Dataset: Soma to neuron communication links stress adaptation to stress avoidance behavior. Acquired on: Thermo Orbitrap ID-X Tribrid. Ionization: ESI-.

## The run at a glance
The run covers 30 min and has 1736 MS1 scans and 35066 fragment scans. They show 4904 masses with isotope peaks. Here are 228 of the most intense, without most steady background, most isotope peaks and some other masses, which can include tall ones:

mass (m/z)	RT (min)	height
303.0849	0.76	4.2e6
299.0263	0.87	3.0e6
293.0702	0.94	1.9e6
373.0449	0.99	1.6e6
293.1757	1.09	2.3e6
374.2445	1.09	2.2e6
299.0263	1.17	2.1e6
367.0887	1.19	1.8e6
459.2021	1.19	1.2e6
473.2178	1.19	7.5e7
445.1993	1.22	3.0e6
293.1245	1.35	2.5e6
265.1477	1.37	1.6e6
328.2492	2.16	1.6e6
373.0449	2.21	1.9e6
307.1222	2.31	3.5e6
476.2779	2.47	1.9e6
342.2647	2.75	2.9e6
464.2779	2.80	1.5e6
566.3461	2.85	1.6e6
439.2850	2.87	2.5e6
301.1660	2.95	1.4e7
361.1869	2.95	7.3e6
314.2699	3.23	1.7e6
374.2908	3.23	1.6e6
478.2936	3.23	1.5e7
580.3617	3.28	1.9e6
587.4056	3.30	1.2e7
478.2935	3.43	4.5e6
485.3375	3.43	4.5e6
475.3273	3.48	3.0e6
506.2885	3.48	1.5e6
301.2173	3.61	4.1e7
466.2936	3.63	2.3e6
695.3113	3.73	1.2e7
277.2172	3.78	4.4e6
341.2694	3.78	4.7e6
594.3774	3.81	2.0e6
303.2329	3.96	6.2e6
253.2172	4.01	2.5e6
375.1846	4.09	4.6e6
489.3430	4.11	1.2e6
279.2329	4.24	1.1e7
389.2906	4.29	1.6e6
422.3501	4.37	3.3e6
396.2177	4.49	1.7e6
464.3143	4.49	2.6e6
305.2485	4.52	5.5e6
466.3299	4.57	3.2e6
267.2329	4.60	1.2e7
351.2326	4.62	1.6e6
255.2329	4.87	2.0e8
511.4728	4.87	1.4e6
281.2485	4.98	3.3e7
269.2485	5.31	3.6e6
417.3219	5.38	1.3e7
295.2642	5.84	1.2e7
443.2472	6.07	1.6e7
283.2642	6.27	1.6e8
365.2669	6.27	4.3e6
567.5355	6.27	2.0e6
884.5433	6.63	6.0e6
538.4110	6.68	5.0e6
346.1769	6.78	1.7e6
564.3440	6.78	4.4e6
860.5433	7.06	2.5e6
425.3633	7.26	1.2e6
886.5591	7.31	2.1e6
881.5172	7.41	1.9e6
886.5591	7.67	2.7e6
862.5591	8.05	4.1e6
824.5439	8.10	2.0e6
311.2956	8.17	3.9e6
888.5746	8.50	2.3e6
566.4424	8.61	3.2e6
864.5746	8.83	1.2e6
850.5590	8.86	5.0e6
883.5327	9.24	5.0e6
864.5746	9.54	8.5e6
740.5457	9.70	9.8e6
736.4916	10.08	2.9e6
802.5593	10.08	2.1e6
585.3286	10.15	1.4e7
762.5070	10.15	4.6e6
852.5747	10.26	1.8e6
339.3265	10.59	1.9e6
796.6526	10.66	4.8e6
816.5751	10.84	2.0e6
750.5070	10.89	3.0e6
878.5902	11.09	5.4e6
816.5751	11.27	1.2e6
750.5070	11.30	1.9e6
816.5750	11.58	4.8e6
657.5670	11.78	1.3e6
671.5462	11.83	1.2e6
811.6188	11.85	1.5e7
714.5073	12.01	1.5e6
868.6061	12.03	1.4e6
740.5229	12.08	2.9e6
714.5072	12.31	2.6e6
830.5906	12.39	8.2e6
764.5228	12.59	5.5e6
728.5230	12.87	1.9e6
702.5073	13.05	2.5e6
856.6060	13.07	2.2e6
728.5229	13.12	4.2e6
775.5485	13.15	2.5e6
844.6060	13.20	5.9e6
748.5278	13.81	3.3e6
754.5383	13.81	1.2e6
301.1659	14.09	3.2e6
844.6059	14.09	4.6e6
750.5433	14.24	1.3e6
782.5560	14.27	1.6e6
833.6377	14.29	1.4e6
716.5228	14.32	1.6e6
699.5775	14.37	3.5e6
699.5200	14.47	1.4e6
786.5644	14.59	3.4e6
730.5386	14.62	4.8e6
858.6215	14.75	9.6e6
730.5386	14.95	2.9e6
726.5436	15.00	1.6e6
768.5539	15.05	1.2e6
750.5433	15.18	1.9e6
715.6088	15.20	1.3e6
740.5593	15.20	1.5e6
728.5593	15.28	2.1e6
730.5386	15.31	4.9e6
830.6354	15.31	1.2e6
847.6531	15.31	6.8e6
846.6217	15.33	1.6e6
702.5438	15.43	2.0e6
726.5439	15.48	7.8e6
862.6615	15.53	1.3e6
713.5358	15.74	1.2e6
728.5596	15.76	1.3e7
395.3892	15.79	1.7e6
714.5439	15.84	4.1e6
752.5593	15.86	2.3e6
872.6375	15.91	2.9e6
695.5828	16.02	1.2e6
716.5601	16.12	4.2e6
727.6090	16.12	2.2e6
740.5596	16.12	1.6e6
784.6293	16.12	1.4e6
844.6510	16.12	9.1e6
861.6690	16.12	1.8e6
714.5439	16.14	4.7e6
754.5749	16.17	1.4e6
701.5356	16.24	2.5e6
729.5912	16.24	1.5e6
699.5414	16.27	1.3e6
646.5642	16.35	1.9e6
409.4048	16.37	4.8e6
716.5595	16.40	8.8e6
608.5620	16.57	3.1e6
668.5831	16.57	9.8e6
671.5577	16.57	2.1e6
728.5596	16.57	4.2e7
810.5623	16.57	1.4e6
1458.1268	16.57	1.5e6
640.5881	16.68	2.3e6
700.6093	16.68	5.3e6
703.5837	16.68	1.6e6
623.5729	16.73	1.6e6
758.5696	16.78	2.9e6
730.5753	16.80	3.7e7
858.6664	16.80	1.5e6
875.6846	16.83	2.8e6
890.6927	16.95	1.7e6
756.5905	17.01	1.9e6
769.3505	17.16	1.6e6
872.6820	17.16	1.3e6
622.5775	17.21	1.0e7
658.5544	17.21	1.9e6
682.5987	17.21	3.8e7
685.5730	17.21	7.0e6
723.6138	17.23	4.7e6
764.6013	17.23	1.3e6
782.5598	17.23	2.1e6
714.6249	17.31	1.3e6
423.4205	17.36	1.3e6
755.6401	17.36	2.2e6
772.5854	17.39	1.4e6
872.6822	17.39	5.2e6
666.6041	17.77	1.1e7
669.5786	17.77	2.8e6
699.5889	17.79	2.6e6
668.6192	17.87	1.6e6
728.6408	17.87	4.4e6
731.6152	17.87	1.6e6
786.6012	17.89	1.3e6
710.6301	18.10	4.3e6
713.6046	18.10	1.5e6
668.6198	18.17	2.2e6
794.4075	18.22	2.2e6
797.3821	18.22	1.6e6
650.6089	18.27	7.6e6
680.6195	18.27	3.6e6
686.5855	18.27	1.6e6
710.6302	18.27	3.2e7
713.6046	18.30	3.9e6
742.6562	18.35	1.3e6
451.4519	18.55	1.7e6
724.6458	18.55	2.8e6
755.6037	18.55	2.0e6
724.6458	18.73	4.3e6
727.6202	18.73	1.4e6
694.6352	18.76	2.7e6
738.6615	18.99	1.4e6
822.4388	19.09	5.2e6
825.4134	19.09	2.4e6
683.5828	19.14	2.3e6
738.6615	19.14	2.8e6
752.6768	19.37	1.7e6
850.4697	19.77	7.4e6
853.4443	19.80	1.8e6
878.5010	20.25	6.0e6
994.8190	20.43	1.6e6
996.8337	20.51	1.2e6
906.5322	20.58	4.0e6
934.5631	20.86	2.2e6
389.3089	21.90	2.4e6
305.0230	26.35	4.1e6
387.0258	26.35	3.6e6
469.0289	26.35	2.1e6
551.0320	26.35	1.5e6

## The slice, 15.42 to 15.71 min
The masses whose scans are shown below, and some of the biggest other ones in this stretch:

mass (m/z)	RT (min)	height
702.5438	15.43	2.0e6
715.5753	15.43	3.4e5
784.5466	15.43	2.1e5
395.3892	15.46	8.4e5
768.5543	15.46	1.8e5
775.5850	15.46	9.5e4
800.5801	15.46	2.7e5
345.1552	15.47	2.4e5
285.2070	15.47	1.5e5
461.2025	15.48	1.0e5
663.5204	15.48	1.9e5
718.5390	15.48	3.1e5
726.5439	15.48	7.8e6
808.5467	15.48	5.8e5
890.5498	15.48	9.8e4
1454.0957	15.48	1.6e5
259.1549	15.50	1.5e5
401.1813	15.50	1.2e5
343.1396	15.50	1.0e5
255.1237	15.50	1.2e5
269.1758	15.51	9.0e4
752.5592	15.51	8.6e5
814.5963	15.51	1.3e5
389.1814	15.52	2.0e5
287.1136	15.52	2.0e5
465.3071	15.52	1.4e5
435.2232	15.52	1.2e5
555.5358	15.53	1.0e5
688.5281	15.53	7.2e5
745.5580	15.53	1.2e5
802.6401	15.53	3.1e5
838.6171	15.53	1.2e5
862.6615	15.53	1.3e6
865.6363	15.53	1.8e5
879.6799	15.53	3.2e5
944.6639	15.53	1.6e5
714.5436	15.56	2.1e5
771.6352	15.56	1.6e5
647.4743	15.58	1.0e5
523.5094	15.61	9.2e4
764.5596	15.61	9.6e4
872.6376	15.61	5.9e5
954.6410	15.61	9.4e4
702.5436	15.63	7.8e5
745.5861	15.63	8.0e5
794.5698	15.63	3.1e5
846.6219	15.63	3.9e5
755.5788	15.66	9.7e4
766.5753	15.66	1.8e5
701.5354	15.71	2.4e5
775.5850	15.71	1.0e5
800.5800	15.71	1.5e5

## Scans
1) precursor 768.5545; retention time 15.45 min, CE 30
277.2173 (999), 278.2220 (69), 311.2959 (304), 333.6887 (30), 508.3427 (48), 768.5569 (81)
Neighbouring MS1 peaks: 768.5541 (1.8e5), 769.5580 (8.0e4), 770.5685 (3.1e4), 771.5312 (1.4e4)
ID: Ion C43H79NO8P-, likely [M-H]- of C43H80NO8P; structure open. Estimated probability 0.99. Likely class: Glycerophospholipids.

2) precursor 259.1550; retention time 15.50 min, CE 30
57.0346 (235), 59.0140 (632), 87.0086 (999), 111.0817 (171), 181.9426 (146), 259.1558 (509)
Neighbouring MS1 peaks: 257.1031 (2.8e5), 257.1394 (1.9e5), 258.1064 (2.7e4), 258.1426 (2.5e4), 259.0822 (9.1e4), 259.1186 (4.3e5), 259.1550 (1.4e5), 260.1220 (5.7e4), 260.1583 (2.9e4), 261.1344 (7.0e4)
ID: Ion C13H23O5-, likely [M-H]- of C13H24O5; structure open. Estimated probability 0.74. The spectrum may be mixed.

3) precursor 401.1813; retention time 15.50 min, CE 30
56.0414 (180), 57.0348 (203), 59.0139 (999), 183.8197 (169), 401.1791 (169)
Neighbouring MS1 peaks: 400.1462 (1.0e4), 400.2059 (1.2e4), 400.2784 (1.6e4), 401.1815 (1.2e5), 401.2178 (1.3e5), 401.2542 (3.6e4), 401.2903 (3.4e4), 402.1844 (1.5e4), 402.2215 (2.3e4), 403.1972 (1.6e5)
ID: Best ion formula, uncertain: C19H29O9-. Estimated probability 0.85. The spectrum may be mixed.

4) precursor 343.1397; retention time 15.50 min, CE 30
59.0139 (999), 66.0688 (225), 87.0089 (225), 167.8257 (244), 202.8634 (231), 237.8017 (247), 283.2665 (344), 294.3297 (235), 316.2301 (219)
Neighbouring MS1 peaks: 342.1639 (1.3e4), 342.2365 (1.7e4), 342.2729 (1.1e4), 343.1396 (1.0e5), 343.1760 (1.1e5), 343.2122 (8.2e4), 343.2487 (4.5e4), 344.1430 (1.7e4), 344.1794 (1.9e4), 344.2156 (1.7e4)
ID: Best ion formula, uncertain: C16H23O8-. A better scan would help confirm this. The spectrum may be mixed.

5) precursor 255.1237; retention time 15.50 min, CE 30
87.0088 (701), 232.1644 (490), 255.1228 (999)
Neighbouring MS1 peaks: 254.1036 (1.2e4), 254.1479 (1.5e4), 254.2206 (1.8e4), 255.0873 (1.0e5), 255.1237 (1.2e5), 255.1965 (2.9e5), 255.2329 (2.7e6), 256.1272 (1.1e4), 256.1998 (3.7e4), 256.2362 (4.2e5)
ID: The ion is C13H19O5-. A better scan would help confirm this. Estimated probability 0.97. The spectrum may be mixed.

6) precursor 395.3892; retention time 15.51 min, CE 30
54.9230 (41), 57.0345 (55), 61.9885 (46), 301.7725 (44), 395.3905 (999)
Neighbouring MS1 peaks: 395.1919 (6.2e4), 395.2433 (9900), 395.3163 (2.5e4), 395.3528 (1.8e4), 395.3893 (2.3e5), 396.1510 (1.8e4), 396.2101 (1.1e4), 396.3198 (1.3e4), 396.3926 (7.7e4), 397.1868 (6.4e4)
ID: Best ion formula, uncertain: C26H51O2-.

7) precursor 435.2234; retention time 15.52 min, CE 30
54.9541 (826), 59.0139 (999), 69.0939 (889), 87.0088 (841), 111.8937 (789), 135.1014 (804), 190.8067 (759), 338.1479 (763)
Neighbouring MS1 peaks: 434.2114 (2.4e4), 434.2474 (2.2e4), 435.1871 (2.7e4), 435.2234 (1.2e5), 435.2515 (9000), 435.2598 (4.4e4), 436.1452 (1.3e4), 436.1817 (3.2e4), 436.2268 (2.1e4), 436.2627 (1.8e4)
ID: Best ion formula, uncertain: C20H35O10-. A better scan would help confirm this. Much of the strong signal is not assigned to this ion.

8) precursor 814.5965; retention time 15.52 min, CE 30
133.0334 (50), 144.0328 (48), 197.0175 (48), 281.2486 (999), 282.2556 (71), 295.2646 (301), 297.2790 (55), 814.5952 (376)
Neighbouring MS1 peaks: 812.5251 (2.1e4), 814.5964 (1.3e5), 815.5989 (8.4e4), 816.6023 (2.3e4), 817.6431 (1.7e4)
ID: Best ion formula, uncertain: C45H85NO9P-. Estimated probability 0.72.

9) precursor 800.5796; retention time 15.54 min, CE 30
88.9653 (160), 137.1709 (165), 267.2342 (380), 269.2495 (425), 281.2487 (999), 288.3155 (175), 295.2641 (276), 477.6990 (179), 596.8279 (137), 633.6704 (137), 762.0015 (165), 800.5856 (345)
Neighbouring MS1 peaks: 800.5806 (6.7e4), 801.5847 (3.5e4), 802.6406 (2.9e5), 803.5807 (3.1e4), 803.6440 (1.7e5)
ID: The ion is C44H83NO9P-. Estimated probability 0.95. Likely class: Glycerophospholipids. A better scan would help confirm this.

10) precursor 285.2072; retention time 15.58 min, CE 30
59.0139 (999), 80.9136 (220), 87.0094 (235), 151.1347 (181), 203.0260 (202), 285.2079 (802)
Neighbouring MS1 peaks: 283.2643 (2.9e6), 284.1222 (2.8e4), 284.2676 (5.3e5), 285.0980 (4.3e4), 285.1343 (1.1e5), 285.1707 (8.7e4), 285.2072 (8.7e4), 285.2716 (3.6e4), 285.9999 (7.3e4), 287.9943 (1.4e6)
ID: The ion is C16H29O4-. Estimated probability 0.92.

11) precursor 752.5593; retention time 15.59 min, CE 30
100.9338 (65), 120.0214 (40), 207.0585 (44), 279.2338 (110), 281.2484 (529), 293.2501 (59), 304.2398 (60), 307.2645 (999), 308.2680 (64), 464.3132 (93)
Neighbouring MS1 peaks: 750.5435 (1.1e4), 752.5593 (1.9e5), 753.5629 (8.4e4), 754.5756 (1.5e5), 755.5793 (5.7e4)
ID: Lipid PE O-38:4 (C43H80NO7P, [M-H]-); chains and positions are not fixed. Estimated probability 0.98.

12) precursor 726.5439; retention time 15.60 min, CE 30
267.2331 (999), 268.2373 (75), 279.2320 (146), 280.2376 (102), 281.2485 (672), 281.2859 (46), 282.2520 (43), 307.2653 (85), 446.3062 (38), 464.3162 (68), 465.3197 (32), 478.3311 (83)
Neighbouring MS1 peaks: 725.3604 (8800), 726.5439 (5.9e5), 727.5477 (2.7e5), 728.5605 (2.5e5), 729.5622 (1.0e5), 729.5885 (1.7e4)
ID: Ion C41H77NO7P-, likely [M-H]- of C41H78NO7P; structure open. Estimated probability 0.98. Likely class: Glycerophospholipids.

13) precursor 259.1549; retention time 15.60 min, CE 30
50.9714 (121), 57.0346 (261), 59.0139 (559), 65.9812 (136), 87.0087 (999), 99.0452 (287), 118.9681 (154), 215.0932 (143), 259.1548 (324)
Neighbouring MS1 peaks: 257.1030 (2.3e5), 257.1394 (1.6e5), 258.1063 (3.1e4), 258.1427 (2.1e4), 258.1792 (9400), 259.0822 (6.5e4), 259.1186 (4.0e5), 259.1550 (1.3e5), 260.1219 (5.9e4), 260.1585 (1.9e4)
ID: The ion is C13H23O5-. Estimated probability 1.00.

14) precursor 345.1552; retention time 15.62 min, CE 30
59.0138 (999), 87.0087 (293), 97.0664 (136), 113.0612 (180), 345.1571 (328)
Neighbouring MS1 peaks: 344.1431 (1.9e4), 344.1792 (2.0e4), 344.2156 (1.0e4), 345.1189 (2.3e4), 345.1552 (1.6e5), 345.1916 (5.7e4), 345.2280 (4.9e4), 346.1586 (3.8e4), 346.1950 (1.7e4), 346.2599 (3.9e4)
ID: The ion is C16H25O8-. Estimated probability 0.97.

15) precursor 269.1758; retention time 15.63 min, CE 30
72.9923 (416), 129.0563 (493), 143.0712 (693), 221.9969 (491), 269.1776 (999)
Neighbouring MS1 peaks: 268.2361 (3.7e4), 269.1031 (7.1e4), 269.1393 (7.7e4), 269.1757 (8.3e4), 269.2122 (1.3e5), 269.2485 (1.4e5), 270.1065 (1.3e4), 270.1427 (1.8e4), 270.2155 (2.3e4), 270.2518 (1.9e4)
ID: The ion is C15H25O4-. Estimated probability 0.97.

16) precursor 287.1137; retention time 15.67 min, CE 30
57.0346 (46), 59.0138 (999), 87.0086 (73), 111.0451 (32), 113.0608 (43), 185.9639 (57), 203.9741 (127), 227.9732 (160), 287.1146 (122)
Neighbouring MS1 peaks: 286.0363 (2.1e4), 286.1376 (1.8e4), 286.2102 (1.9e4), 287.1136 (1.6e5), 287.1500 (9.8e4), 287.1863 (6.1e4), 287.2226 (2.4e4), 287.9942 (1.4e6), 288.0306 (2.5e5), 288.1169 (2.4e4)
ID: Best ion formula, uncertain: C13H19O7-. Estimated probability 0.56. The spectrum may be mixed.

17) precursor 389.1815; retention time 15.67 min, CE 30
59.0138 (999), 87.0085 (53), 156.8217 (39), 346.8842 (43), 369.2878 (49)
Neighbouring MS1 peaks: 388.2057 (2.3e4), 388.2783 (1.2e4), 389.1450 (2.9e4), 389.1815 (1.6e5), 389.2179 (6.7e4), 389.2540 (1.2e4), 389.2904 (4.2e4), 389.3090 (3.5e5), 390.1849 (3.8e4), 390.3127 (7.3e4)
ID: Best ion formula, uncertain: C18H29O9-. Estimated probability 0.67. The spectrum may be mixed.

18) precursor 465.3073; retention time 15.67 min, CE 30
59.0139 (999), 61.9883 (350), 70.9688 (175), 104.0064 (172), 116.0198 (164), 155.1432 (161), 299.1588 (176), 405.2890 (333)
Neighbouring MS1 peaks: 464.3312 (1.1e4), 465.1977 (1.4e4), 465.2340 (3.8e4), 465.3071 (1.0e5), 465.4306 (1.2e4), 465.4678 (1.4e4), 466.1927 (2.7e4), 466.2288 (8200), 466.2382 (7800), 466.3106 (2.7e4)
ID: Ranked ion formulas (unconfirmed): C24H41N4O5- 0.13.

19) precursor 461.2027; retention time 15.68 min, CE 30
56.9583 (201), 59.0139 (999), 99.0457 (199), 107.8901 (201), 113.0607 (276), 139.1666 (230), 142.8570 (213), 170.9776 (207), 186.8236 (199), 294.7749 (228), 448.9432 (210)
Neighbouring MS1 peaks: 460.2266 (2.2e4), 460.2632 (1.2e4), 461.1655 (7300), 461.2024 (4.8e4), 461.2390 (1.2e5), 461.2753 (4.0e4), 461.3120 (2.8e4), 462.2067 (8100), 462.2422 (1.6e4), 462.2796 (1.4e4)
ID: Best ion formula, uncertain: C21H33O11-. Estimated probability 0.68. The spectrum may be mixed.

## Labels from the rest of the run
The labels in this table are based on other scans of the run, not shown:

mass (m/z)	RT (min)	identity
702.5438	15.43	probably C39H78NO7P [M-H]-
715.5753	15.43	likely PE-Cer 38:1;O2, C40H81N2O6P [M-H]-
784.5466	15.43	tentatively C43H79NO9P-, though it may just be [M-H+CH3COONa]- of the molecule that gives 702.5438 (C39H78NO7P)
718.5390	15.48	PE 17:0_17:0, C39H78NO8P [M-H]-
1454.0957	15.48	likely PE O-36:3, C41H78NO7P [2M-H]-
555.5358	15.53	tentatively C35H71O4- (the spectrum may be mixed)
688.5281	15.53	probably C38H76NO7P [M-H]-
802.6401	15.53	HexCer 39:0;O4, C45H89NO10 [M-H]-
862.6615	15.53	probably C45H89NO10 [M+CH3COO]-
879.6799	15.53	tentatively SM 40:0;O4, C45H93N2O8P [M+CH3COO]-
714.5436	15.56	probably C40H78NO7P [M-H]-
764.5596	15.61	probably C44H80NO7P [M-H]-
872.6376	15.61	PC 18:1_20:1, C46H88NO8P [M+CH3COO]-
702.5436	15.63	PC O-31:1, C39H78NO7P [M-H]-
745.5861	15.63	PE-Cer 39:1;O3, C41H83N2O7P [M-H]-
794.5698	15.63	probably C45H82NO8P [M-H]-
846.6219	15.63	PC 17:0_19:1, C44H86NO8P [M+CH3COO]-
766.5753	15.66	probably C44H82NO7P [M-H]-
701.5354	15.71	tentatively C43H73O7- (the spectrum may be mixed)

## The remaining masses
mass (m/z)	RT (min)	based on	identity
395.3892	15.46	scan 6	tentatively C26H51O2-
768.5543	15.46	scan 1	probably C43H80NO8P [M-H]-
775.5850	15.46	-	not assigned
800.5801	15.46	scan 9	probably C44H83NO9P-
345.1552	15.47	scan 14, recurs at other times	C16H25O8- (perhaps background, or a peak's tail)
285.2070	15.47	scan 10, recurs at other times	C16H29O4- (perhaps background, or a peak's tail)
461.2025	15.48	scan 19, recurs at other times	tentatively C21H33O11- (the spectrum may be mixed) (perhaps background, or a peak's tail)
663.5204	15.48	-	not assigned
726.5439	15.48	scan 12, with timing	probably [M-H]- of the molecule that gives 1454.0957 (likely PE O-36:3)
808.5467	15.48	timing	probably [M-H+CH3COONa]- of the molecule that gives 1454.0957 (likely PE O-36:3)
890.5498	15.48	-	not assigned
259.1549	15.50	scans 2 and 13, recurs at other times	probably C13H24O5 [M-H]- (the spectrum may be mixed) (perhaps background, or a peak's tail)
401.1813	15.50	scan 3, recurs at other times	tentatively C19H29O9- (the spectrum may be mixed) (perhaps background, or a peak's tail)
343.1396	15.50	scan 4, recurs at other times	tentatively C16H23O8- (the spectrum may be mixed) (perhaps background, or a peak's tail)
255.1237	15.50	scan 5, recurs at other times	probably C13H19O5- (the spectrum may be mixed) (perhaps background, or a peak's tail)
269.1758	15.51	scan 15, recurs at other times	C15H25O4- (perhaps background, or a peak's tail)
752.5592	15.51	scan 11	PE O-38:4, C43H80NO7P [M-H]-
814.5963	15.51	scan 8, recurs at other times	tentatively C45H85NO9P- (perhaps background, or a peak's tail)
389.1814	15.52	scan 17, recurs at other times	tentatively C18H29O9- (the spectrum may be mixed) (perhaps background, or a peak's tail)
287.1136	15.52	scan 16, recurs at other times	tentatively C13H19O7- (the spectrum may be mixed) (perhaps background, or a peak's tail)
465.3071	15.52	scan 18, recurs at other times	not assigned (perhaps background, or a peak's tail)
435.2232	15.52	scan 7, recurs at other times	tentatively C20H35O10- (the spectrum may be mixed) (perhaps background, or a peak's tail)
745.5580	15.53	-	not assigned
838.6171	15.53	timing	probably [M+Cl]- of the molecule that gives 802.6401 (HexCer 39:0;O4)
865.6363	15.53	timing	probably [M+NO3]- of the molecule that gives 802.6401 (HexCer 39:0;O4)
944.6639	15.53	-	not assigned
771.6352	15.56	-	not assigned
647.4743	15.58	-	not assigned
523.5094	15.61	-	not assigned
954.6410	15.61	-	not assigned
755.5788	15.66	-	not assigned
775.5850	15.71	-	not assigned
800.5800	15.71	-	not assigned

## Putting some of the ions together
- At 15.48 min, 3 masses probably come from one molecule, likely PE O-36:3 (C41H78NO7P): 1454.0957 [2M-H]-, 726.5439 [M-H]- and 808.5467 [M-H+CH3COONa]-.
- At 15.53 min, 3 masses probably come from one molecule, HexCer 39:0;O4 (C45H89NO10): 802.6401 [M-H]-, 838.6171 [M+Cl]- and 865.6363 [M+NO3]-.